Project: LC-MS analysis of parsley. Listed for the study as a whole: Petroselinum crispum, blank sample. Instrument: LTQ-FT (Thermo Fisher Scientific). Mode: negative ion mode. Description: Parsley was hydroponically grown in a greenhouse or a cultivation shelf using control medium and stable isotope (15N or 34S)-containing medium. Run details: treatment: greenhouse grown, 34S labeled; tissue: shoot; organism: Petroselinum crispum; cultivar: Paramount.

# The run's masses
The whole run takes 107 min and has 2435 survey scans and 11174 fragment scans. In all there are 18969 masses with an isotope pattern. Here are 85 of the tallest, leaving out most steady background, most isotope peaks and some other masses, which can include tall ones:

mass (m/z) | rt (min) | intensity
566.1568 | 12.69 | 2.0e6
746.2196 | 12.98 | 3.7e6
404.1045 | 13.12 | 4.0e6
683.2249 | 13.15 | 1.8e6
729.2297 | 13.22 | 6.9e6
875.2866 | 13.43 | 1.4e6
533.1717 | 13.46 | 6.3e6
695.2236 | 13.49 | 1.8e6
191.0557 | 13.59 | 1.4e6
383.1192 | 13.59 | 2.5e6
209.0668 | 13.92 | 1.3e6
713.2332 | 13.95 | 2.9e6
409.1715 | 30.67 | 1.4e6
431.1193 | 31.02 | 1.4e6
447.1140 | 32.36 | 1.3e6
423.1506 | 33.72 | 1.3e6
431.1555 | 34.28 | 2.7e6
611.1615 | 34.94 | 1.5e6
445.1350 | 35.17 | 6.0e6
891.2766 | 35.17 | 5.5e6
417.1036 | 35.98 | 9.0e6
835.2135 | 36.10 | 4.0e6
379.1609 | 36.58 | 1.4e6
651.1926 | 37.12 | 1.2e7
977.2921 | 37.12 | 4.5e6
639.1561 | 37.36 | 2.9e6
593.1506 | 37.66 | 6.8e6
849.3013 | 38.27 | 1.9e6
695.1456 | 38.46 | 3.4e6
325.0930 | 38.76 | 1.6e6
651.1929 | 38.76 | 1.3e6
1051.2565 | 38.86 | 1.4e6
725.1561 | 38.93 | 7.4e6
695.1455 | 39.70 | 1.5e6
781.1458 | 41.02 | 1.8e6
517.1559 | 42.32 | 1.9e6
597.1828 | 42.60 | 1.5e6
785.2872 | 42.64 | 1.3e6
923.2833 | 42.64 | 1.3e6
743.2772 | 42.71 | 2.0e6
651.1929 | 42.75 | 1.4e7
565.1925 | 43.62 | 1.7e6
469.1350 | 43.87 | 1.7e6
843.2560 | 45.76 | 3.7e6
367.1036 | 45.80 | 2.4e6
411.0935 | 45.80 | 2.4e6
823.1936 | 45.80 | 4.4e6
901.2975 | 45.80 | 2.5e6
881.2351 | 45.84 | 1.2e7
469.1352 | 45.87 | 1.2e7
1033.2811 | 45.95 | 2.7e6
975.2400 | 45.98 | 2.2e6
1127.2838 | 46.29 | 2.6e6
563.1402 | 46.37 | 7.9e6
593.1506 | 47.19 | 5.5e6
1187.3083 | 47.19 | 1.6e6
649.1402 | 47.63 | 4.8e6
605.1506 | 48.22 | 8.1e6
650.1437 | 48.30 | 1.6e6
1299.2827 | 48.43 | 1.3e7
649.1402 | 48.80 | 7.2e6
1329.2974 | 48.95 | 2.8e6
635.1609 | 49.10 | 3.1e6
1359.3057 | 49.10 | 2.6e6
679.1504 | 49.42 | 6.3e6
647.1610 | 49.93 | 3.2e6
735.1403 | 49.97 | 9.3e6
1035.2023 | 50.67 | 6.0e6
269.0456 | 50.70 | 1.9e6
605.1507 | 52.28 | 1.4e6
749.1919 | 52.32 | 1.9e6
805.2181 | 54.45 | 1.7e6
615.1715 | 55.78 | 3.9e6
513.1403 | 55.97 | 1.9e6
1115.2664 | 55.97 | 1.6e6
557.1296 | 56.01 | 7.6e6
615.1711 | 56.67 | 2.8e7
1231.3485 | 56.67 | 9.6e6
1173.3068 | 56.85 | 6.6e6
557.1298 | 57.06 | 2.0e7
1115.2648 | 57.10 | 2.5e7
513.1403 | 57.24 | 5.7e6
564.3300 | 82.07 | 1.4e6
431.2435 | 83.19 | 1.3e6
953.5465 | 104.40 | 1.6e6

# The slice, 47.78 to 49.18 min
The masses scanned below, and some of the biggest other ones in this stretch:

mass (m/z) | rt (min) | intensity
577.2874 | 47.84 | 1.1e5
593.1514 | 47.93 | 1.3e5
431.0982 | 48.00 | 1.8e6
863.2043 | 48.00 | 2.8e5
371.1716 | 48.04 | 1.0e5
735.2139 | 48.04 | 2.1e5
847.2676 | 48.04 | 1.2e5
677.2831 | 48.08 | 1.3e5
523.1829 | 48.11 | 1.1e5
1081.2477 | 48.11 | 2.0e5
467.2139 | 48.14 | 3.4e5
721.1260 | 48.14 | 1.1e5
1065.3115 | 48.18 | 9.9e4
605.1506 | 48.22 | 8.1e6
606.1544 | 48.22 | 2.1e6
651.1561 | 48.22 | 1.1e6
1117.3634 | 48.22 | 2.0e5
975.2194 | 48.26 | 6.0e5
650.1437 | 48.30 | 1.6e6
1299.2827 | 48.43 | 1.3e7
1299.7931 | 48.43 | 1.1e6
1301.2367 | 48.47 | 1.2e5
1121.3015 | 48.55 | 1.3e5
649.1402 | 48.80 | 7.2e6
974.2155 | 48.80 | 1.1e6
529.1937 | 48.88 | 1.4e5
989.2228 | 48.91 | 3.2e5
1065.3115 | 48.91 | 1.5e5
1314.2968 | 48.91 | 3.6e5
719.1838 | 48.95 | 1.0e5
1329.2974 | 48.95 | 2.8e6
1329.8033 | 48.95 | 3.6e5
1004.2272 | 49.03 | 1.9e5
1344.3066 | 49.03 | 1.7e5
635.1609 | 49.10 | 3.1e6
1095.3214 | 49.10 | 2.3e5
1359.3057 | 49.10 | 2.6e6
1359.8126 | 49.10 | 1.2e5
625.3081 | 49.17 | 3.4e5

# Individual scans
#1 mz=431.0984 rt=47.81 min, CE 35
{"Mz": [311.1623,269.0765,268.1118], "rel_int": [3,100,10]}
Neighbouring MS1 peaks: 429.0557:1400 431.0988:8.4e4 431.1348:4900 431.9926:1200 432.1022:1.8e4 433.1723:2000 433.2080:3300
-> Composition C21H19O10-; not identified further. This scan alone may not settle the call. Some main peaks are unassigned, so the spectrum may be mixed.

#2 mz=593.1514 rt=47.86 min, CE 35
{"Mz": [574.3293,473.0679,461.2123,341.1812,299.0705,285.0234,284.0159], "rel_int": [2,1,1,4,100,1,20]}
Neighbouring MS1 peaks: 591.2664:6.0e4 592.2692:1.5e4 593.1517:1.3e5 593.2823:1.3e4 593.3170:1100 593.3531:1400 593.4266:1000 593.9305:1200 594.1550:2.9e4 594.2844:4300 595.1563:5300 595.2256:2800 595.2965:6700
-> Ion formula probably C27H29O15-.
Annotated peaks: 299.0705 = C20H11O3-
Possible structures for C27H30O15 [M-H]- (probability): kaempferol-3-O-rutinoside, CC1OC(OCC2OC(Oc3c(-c4ccc(O)cc4)oc4cc(O)cc(O)c4c3=O)C(O)C(O)C2O)C(O)C(O)C1O 13%; other 87%

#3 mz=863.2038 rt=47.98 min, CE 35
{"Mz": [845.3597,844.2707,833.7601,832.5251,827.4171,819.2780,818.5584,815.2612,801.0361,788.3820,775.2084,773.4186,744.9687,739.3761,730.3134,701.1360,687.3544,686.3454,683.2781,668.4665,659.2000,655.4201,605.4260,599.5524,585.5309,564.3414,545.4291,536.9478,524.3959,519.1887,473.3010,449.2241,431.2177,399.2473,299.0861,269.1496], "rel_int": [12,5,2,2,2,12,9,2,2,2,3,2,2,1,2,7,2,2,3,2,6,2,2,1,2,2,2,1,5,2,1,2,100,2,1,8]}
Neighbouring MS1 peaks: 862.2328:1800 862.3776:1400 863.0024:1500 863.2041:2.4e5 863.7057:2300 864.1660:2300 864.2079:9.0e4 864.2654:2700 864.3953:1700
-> Ion formula probably C42H39O20-. This scan alone may not settle the call. Some main peaks are unassigned, so the spectrum may be mixed.

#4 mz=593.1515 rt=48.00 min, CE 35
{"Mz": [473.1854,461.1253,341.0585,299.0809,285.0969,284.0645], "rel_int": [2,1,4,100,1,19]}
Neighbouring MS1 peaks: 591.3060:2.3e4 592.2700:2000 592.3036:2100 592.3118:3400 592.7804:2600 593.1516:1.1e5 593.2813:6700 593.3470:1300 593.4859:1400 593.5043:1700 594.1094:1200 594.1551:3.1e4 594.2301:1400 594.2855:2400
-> Composition C27H29O15-; not identified further. This scan alone may not settle the call. Some main peaks are unassigned, so the spectrum may be mixed.

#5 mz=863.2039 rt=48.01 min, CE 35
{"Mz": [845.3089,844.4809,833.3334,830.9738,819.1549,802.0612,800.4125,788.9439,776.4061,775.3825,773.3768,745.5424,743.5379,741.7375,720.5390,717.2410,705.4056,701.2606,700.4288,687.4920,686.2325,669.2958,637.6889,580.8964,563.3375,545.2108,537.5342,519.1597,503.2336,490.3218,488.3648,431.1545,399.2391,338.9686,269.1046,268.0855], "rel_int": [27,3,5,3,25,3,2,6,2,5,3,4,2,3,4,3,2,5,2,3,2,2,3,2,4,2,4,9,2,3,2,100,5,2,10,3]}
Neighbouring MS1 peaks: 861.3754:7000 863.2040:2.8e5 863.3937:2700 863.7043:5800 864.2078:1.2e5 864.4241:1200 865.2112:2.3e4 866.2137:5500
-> Ion formula probably C42H39O20-.
Annotated peaks: 431.1545 = C19H27O11-

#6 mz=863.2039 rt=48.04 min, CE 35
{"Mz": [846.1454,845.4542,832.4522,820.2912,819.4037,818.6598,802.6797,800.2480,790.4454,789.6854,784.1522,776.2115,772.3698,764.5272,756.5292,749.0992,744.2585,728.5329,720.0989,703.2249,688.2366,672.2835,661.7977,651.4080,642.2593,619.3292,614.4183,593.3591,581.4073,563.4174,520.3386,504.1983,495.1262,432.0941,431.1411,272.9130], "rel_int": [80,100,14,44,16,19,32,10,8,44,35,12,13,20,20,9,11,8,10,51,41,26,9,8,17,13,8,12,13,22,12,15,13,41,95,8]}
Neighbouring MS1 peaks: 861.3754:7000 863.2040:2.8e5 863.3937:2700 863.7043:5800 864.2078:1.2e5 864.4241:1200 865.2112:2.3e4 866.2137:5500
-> Ion formula probably C42H39O20-. Some main peaks are unassigned, so the spectrum may be mixed.

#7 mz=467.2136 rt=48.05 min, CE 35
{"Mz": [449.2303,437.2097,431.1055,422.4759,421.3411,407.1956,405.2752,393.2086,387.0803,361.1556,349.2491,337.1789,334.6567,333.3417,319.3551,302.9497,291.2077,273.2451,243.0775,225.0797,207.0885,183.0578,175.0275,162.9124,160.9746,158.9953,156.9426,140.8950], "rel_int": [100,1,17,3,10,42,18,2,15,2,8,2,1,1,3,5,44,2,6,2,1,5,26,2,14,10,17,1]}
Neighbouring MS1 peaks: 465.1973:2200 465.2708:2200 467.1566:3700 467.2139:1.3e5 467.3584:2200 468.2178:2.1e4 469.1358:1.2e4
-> Composition C20H35O12-; not identified further. This scan alone may not settle the call. Some main peaks are unassigned, so the spectrum may be mixed.

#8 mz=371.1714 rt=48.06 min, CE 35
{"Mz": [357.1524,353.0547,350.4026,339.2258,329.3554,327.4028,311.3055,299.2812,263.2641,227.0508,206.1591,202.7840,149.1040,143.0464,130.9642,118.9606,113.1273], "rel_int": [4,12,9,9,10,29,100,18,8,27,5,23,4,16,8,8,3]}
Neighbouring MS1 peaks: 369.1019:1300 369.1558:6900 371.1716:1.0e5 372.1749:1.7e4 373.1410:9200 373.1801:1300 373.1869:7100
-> Composition C18H27O8-; not identified further. This scan alone may not settle the call. Some main peaks are unassigned, so the spectrum may be mixed.

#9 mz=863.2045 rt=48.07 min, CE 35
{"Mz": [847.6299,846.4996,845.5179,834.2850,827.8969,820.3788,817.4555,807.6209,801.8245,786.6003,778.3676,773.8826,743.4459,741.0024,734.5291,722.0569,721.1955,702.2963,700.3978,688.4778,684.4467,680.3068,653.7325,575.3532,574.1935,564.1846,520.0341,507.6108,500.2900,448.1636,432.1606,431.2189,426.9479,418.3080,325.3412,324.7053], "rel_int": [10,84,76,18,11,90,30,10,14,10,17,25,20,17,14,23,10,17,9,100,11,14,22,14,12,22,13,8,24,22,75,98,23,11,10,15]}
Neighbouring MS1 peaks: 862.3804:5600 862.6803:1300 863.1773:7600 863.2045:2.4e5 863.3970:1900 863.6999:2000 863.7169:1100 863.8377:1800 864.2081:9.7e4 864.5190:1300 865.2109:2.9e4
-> Ion formula probably C42H39O20-. This scan alone may not settle the call. Some main peaks are unassigned, so the spectrum may be mixed.

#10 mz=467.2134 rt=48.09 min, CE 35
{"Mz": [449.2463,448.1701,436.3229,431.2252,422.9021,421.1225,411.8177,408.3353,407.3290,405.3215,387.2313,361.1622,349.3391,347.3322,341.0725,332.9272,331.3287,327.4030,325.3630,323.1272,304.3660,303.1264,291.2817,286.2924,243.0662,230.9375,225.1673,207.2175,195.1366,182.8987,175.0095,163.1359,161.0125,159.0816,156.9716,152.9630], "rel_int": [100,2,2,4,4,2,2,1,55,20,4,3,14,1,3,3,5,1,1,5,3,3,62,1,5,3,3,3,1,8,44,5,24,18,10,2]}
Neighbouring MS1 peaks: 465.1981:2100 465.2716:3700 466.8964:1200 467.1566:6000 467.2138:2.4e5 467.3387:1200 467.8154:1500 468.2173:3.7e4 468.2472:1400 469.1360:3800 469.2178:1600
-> Ion formula probably C20H35O12-. Some main peaks are unassigned, so the spectrum may be mixed.

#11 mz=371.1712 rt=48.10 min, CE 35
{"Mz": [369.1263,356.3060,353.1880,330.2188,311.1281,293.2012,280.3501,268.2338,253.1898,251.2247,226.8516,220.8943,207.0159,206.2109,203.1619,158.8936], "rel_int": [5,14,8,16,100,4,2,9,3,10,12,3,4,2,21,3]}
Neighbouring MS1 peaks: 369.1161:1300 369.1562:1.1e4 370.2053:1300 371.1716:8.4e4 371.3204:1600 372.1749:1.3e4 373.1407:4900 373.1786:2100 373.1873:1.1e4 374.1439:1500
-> Composition C18H27O8-; not identified further. This scan alone may not settle the call. Some main peaks are unassigned, so the spectrum may be mixed.

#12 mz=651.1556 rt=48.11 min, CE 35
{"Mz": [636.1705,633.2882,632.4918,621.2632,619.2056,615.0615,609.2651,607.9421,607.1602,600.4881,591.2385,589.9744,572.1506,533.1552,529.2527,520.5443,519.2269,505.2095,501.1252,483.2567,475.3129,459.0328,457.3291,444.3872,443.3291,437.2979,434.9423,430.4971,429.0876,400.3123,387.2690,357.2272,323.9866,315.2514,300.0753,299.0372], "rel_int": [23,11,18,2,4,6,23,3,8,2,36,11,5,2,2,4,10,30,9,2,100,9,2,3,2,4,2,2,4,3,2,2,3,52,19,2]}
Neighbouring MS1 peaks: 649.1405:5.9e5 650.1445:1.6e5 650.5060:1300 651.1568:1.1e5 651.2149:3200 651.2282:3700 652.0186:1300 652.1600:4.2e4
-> Ion formula probably C29H31O17-. Some main peaks are unassigned, so the spectrum may be mixed.

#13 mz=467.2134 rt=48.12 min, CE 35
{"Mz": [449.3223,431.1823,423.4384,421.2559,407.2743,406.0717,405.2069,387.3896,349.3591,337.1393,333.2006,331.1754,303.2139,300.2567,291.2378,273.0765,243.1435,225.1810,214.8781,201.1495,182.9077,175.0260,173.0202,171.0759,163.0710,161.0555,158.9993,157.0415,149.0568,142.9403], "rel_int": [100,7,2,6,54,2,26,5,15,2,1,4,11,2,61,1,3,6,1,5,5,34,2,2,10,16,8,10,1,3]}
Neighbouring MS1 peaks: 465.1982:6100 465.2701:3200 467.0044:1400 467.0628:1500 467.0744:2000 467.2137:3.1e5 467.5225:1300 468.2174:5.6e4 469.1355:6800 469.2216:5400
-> Composition C20H35O12-; not identified further. This scan alone may not settle the call. Some main peaks are unassigned, so the spectrum may be mixed.

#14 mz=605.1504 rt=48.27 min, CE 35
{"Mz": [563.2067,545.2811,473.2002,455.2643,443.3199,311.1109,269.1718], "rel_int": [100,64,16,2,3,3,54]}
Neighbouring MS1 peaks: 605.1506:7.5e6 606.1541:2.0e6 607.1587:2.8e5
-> Ion formula probably C28H29O15-. This scan alone may not settle the call. Some main peaks are unassigned, so the spectrum may be mixed.

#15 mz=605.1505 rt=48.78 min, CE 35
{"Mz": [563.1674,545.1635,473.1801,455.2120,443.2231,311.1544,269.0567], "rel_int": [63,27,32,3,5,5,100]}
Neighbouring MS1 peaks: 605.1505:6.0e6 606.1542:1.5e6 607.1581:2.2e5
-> Composition C28H29O15-; not identified further. This scan alone may not settle the call. Some main peaks are unassigned, so the spectrum may be mixed.

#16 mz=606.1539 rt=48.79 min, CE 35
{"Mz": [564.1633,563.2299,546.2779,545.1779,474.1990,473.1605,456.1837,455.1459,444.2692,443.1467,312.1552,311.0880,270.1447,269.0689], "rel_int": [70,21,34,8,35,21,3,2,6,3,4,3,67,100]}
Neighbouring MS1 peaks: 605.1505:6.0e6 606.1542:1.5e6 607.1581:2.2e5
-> Composition C28H29O15-; not identified further. The selected precursor is its M+1 isotope peak.

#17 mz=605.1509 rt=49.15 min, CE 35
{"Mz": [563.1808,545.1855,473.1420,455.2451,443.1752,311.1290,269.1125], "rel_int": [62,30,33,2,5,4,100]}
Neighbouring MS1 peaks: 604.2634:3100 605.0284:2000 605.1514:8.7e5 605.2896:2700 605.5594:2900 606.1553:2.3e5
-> Ion formula probably C28H29O15-. This scan alone may not settle the call. Some main peaks are unassigned, so the spectrum may be mixed.

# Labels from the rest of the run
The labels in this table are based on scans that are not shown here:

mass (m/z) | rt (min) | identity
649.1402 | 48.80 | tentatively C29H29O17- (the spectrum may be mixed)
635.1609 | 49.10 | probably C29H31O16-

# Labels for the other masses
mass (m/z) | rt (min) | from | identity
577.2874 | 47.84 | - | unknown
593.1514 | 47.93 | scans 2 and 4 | tentatively C27H29O15-
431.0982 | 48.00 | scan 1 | probably C21H19O10- (the spectrum may be mixed)
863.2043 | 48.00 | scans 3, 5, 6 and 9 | tentatively C42H39O20- (the spectrum may be mixed)
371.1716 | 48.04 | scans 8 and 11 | probably C18H27O8- (the spectrum may be mixed)
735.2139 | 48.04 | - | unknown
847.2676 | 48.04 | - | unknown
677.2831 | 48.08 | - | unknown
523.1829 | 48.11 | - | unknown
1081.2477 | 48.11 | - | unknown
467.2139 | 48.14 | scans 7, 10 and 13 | probably C20H35O12- (the spectrum may be mixed)
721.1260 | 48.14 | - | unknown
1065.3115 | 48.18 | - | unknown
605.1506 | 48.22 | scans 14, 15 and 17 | tentatively C28H29O15- (the spectrum may be mixed)
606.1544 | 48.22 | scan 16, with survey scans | probably an isotope peak of 605.1506
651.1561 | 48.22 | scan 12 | tentatively C29H31O17- (the spectrum may be mixed)
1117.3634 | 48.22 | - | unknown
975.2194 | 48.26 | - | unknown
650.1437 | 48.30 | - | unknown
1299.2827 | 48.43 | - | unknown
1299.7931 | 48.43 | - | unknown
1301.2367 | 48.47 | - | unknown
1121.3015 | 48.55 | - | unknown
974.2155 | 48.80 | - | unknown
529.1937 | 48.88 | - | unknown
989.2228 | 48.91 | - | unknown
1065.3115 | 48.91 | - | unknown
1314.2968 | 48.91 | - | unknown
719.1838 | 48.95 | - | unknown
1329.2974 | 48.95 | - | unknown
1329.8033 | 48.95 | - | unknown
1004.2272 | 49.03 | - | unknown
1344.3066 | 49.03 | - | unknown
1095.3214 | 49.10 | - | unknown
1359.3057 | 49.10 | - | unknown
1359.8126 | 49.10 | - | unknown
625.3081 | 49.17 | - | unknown